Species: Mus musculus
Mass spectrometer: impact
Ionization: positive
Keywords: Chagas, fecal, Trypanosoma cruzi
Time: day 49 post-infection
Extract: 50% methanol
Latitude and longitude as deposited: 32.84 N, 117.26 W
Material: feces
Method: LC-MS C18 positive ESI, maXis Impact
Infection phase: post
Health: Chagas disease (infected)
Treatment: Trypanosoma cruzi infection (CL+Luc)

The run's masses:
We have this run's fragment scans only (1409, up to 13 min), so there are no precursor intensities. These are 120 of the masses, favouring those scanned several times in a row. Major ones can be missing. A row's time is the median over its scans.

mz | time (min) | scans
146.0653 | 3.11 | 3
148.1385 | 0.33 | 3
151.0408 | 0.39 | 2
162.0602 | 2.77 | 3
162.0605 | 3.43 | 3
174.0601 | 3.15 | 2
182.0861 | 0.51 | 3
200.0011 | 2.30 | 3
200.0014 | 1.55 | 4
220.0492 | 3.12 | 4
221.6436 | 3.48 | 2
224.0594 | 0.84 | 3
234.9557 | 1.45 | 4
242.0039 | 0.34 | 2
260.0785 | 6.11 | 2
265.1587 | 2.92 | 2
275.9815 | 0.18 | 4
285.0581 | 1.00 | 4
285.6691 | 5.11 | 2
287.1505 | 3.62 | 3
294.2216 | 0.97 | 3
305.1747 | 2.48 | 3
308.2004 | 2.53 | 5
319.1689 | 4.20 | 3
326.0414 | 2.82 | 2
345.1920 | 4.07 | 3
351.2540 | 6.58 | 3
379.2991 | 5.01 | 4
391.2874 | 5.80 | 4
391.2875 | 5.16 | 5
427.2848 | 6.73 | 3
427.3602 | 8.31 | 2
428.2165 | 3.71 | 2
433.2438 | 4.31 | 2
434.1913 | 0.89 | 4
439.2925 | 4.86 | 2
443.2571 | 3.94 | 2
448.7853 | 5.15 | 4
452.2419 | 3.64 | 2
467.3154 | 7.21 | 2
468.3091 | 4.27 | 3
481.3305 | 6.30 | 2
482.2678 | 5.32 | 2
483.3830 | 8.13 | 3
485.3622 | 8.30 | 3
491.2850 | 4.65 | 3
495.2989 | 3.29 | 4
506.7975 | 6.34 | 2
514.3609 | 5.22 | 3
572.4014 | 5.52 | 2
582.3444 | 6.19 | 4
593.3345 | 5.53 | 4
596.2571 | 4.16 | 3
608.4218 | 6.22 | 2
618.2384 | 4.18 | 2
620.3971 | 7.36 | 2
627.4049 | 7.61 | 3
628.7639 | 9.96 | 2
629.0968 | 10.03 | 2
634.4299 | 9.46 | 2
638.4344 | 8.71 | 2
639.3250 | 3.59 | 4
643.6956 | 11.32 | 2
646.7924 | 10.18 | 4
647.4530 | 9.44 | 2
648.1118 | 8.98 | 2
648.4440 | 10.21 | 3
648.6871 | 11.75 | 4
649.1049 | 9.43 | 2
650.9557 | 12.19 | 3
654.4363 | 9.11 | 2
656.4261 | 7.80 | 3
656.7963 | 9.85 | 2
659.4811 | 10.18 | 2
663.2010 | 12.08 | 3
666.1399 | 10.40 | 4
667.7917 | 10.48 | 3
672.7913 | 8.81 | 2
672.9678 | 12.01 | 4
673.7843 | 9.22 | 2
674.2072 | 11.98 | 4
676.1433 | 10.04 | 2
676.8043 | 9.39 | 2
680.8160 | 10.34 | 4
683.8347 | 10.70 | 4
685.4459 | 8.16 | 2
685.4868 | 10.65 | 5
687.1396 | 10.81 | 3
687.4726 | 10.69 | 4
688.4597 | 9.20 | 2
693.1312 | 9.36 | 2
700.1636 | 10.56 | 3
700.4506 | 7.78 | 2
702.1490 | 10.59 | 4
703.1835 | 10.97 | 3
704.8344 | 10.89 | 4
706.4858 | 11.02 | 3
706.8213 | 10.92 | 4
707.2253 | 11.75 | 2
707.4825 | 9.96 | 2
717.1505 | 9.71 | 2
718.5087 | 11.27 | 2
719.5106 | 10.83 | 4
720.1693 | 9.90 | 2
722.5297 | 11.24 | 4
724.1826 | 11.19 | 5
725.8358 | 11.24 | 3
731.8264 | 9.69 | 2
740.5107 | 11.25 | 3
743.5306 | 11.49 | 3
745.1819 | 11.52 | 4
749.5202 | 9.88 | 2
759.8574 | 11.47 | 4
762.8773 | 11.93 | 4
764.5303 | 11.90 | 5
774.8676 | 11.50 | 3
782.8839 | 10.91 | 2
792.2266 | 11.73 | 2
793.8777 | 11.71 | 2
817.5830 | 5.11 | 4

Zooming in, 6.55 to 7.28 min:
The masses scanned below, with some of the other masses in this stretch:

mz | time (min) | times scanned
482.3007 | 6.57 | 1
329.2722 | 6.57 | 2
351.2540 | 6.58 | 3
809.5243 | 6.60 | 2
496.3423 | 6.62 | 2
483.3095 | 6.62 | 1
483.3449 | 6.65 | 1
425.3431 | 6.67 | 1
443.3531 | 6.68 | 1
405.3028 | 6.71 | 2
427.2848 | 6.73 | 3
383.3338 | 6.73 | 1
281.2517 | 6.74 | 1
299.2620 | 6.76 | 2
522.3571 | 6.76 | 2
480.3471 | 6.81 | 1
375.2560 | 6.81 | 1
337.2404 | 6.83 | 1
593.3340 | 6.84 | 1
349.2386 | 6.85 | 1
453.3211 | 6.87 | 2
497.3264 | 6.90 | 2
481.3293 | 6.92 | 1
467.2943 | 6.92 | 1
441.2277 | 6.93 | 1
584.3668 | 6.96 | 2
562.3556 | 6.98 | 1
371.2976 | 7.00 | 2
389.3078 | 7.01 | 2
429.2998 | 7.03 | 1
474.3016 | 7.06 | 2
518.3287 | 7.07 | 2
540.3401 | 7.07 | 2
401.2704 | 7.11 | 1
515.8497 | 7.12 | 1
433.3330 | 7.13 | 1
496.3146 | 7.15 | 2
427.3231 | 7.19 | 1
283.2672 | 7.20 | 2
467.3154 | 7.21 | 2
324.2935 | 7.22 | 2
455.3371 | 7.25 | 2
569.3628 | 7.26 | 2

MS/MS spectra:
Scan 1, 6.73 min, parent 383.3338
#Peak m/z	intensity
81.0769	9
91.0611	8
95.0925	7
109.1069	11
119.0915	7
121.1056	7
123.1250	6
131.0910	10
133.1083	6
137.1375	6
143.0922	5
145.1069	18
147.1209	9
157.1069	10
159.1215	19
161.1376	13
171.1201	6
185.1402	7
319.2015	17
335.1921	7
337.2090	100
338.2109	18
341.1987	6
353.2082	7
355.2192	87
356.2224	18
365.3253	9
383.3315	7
Ion formula probably C27H43O+. A better scan would help confirm this. Some main peaks are unassigned, so the spectrum may be mixed.

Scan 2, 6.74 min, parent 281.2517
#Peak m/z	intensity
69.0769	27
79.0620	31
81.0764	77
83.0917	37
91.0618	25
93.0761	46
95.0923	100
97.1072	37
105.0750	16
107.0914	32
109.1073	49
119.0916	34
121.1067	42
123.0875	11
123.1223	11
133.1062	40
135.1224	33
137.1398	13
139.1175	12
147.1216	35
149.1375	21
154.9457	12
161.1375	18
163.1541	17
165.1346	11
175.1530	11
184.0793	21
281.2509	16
Composition C18H33O2+; not identified further. Some main peaks are unassigned, so the spectrum may be mixed.

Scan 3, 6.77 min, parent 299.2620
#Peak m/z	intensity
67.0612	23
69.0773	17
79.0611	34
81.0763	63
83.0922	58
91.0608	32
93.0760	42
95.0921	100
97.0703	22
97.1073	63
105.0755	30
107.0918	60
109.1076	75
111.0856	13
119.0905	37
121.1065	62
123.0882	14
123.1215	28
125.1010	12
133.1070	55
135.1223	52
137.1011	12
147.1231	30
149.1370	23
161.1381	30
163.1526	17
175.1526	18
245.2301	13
Ion formula probably C18H35O3+. Another ion of the same compound would help confirm this. Some main peaks are unassigned, so the spectrum may be mixed.

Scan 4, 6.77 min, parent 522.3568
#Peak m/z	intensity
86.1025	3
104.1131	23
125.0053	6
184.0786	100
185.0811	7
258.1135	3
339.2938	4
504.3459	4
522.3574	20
Composition C26H53NO7P+; not identified further. A better scan would help confirm this. Some main peaks are unassigned, so the spectrum may be mixed.

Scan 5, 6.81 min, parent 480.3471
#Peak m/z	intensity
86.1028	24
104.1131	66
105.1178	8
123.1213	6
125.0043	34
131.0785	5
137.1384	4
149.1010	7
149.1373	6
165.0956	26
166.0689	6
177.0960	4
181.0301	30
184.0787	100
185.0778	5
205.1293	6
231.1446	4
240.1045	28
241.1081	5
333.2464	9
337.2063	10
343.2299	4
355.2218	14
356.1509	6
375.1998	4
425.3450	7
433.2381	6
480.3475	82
Composition C24H51NO6P+; not identified further. Some main peaks are unassigned, so the spectrum may be mixed.

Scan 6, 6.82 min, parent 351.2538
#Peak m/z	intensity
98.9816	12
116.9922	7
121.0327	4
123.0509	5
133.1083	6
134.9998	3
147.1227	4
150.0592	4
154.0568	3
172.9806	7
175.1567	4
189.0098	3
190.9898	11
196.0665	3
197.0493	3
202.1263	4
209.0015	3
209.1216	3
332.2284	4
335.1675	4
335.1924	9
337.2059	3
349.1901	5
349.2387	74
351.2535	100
Ion formula probably C19H36NaO4+.

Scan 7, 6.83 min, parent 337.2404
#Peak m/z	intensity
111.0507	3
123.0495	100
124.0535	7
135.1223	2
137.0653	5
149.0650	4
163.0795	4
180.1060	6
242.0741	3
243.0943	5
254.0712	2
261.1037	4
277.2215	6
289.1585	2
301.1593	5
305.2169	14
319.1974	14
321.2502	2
Ion formula probably C20H33O4+. Some main peaks are unassigned, so the spectrum may be mixed.

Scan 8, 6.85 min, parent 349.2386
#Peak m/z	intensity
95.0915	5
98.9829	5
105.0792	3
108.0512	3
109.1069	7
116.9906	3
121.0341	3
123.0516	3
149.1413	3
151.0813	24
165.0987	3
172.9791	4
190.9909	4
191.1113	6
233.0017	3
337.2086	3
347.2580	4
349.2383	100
Ion formula probably C21H33O4+. A better scan would help confirm this.

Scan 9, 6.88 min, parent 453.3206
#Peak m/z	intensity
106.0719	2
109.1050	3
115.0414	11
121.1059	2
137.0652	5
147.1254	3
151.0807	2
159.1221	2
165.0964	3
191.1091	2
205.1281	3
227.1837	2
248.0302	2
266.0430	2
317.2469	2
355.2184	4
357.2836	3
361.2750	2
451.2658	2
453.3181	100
Composition C24H46NaO6+; not identified further. A better scan would help confirm this.

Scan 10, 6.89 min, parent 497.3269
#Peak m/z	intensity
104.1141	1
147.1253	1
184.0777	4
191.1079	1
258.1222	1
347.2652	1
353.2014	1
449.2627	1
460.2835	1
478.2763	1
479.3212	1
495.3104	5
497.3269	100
Ion formula probably C29H46NaO5+. A better scan would help confirm this.

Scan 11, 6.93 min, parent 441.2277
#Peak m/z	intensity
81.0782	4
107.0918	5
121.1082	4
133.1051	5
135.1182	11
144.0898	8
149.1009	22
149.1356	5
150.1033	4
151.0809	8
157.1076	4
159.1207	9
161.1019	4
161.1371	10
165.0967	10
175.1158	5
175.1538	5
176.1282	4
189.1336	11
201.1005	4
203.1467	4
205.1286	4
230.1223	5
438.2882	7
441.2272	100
Ion formula probably C24H34NaO6+. A better scan would help confirm this.

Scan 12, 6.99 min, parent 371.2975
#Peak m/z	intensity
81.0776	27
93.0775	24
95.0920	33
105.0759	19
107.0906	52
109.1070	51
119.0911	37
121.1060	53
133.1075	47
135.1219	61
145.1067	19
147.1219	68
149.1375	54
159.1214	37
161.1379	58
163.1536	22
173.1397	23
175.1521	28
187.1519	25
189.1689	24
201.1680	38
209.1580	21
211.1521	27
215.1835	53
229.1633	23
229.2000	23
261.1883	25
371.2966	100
Ion formula probably C25H39O2+. A better scan would help confirm this. Some main peaks are unassigned, so the spectrum may be mixed.

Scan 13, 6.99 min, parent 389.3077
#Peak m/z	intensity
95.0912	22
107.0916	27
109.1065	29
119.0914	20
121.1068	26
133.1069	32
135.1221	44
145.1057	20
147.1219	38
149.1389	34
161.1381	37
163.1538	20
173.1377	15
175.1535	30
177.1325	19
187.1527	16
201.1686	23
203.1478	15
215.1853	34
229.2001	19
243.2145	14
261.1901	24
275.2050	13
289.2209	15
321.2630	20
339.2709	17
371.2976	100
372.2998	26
Composition C25H41O3+; not identified further. Some main peaks are unassigned, so the spectrum may be mixed.

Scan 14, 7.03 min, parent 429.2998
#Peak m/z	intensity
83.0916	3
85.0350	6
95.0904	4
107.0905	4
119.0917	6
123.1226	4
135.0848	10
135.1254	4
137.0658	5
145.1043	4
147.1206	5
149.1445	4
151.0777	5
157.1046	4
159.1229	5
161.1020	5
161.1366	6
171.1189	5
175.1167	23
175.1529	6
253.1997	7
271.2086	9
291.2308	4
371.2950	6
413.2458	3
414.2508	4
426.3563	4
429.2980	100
Ion formula probably C25H42NaO4+. A better scan would help confirm this.

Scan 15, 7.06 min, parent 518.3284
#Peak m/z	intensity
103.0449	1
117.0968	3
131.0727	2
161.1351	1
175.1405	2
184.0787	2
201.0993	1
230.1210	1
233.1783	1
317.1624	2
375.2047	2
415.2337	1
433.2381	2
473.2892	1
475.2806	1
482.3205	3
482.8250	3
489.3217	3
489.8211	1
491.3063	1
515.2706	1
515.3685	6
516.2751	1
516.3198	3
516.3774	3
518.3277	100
Ion formula probably C26H49NO7P+. A better scan would help confirm this.

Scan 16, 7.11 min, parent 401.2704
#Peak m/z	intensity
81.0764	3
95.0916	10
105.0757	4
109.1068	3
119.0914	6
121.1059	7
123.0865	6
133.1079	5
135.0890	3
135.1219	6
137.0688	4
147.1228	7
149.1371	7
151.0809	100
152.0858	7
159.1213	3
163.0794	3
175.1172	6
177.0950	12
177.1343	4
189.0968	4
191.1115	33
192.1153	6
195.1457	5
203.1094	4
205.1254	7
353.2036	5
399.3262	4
Ion formula probably C25H37O4+. Some main peaks are unassigned, so the spectrum may be mixed.

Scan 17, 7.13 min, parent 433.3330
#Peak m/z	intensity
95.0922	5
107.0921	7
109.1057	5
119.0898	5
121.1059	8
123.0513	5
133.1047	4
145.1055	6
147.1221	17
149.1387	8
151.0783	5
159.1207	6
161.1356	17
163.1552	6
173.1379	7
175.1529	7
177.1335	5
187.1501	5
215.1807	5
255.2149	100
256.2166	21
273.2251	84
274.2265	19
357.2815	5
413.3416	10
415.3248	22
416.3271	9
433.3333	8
Ion formula probably C27H45O4+. A better scan would help confirm this.

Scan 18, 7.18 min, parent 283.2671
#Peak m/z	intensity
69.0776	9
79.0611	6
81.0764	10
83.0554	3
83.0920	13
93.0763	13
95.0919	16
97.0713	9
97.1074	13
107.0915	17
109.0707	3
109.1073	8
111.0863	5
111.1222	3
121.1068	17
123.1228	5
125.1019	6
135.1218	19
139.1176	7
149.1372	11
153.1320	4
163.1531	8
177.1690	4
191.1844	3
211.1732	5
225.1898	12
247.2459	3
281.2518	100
Ion formula probably C18H35O2+. Some main peaks are unassigned, so the spectrum may be mixed.

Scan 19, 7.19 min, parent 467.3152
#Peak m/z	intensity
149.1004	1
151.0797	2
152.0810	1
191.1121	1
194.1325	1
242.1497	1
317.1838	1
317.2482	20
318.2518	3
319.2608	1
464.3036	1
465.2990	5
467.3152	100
Ion formula probably C28H44NaO4+. A better scan would help confirm this.

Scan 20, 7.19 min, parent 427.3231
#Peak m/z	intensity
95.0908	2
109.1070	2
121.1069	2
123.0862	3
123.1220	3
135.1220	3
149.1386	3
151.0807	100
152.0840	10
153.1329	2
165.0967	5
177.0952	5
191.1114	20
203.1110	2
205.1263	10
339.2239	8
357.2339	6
Ion C28H43O3+, likely [M+H]+ of C28H42O3; structure open. Some main peaks are unassigned, so the spectrum may be mixed.

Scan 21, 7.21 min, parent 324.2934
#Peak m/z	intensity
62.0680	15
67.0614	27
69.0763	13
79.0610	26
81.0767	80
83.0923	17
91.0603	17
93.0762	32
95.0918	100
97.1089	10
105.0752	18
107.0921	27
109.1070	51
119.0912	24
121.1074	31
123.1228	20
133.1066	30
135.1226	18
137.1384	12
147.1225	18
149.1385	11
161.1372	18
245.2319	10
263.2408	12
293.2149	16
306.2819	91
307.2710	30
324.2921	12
Ion formula probably C20H38NO2+. A better scan would help confirm this. Some main peaks are unassigned, so the spectrum may be mixed.

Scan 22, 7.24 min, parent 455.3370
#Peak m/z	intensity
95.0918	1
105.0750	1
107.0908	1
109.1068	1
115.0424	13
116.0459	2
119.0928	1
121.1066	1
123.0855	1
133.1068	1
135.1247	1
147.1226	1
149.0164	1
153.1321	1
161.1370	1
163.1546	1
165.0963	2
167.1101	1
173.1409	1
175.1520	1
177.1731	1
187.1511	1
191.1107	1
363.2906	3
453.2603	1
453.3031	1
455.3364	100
Ion formula probably C24H48NaO6+. A better scan would help confirm this.

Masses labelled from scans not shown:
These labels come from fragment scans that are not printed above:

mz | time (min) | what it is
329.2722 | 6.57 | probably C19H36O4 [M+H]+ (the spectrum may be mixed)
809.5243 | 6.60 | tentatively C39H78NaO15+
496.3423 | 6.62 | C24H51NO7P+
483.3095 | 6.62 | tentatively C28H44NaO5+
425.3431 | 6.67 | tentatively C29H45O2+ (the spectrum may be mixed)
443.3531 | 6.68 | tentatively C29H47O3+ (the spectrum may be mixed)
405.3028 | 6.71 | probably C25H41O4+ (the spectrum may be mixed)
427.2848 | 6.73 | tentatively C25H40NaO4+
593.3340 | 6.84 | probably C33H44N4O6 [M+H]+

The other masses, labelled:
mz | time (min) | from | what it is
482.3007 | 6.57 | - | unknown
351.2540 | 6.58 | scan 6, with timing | probably [M+Na]+ of the molecule that gives 329.2722 (C19H36O4)
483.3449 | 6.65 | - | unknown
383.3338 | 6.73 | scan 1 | tentatively C27H43O+ (the spectrum may be mixed)
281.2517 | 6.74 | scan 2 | probably C18H33O2+ (the spectrum may be mixed)
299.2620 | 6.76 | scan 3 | tentatively C18H35O3+ (the spectrum may be mixed)
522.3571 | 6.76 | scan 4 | probably C26H53NO7P+ (the spectrum may be mixed)
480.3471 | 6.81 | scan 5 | probably C24H51NO6P+ (the spectrum may be mixed)
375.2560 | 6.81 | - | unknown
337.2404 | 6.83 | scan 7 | tentatively C20H33O4+ (the spectrum may be mixed)
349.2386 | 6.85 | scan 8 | tentatively C21H33O4+
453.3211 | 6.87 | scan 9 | probably C24H46NaO6+
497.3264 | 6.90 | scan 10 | tentatively C29H46NaO5+
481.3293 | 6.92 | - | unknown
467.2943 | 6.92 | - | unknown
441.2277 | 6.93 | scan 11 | tentatively C24H34NaO6+
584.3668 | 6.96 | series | probably an ethoxylated polymer, in a series 44.026 Da apart in neutral mass
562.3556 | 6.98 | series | probably an ethoxylated polymer, in a series 44.026 Da apart in neutral mass
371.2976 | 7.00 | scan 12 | tentatively C25H39O2+ (the spectrum may be mixed)
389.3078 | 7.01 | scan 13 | probably C25H41O3+ (the spectrum may be mixed)
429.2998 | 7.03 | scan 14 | tentatively C25H42NaO4+
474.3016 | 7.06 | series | probably an ethoxylated polymer, in a series 44.026 Da apart in neutral mass
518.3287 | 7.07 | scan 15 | tentatively C26H49NO7P+, in a PEG-type series, so probably a contaminant
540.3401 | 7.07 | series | probably an ethoxylated polymer, in a series 44.026 Da apart in neutral mass
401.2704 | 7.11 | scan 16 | tentatively C25H37O4+ (the spectrum may be mixed)
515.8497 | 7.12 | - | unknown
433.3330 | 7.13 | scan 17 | tentatively C27H45O4+
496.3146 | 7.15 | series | probably an ethoxylated polymer, in a series 44.026 Da apart in neutral mass
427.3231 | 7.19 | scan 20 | probably C28H42O3 [M+H]+ (the spectrum may be mixed)
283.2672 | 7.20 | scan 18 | tentatively C18H35O2+ (the spectrum may be mixed)
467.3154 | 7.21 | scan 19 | tentatively C28H44NaO4+
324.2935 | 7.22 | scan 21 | tentatively C20H38NO2+ (the spectrum may be mixed)
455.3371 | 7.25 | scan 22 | tentatively C24H48NaO6+
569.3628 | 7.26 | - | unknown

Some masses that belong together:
- At 6.57 min, 2 masses probably come from one molecule, C19H36O4: 329.2722 [M+H]+ and 351.2540 [M+Na]+.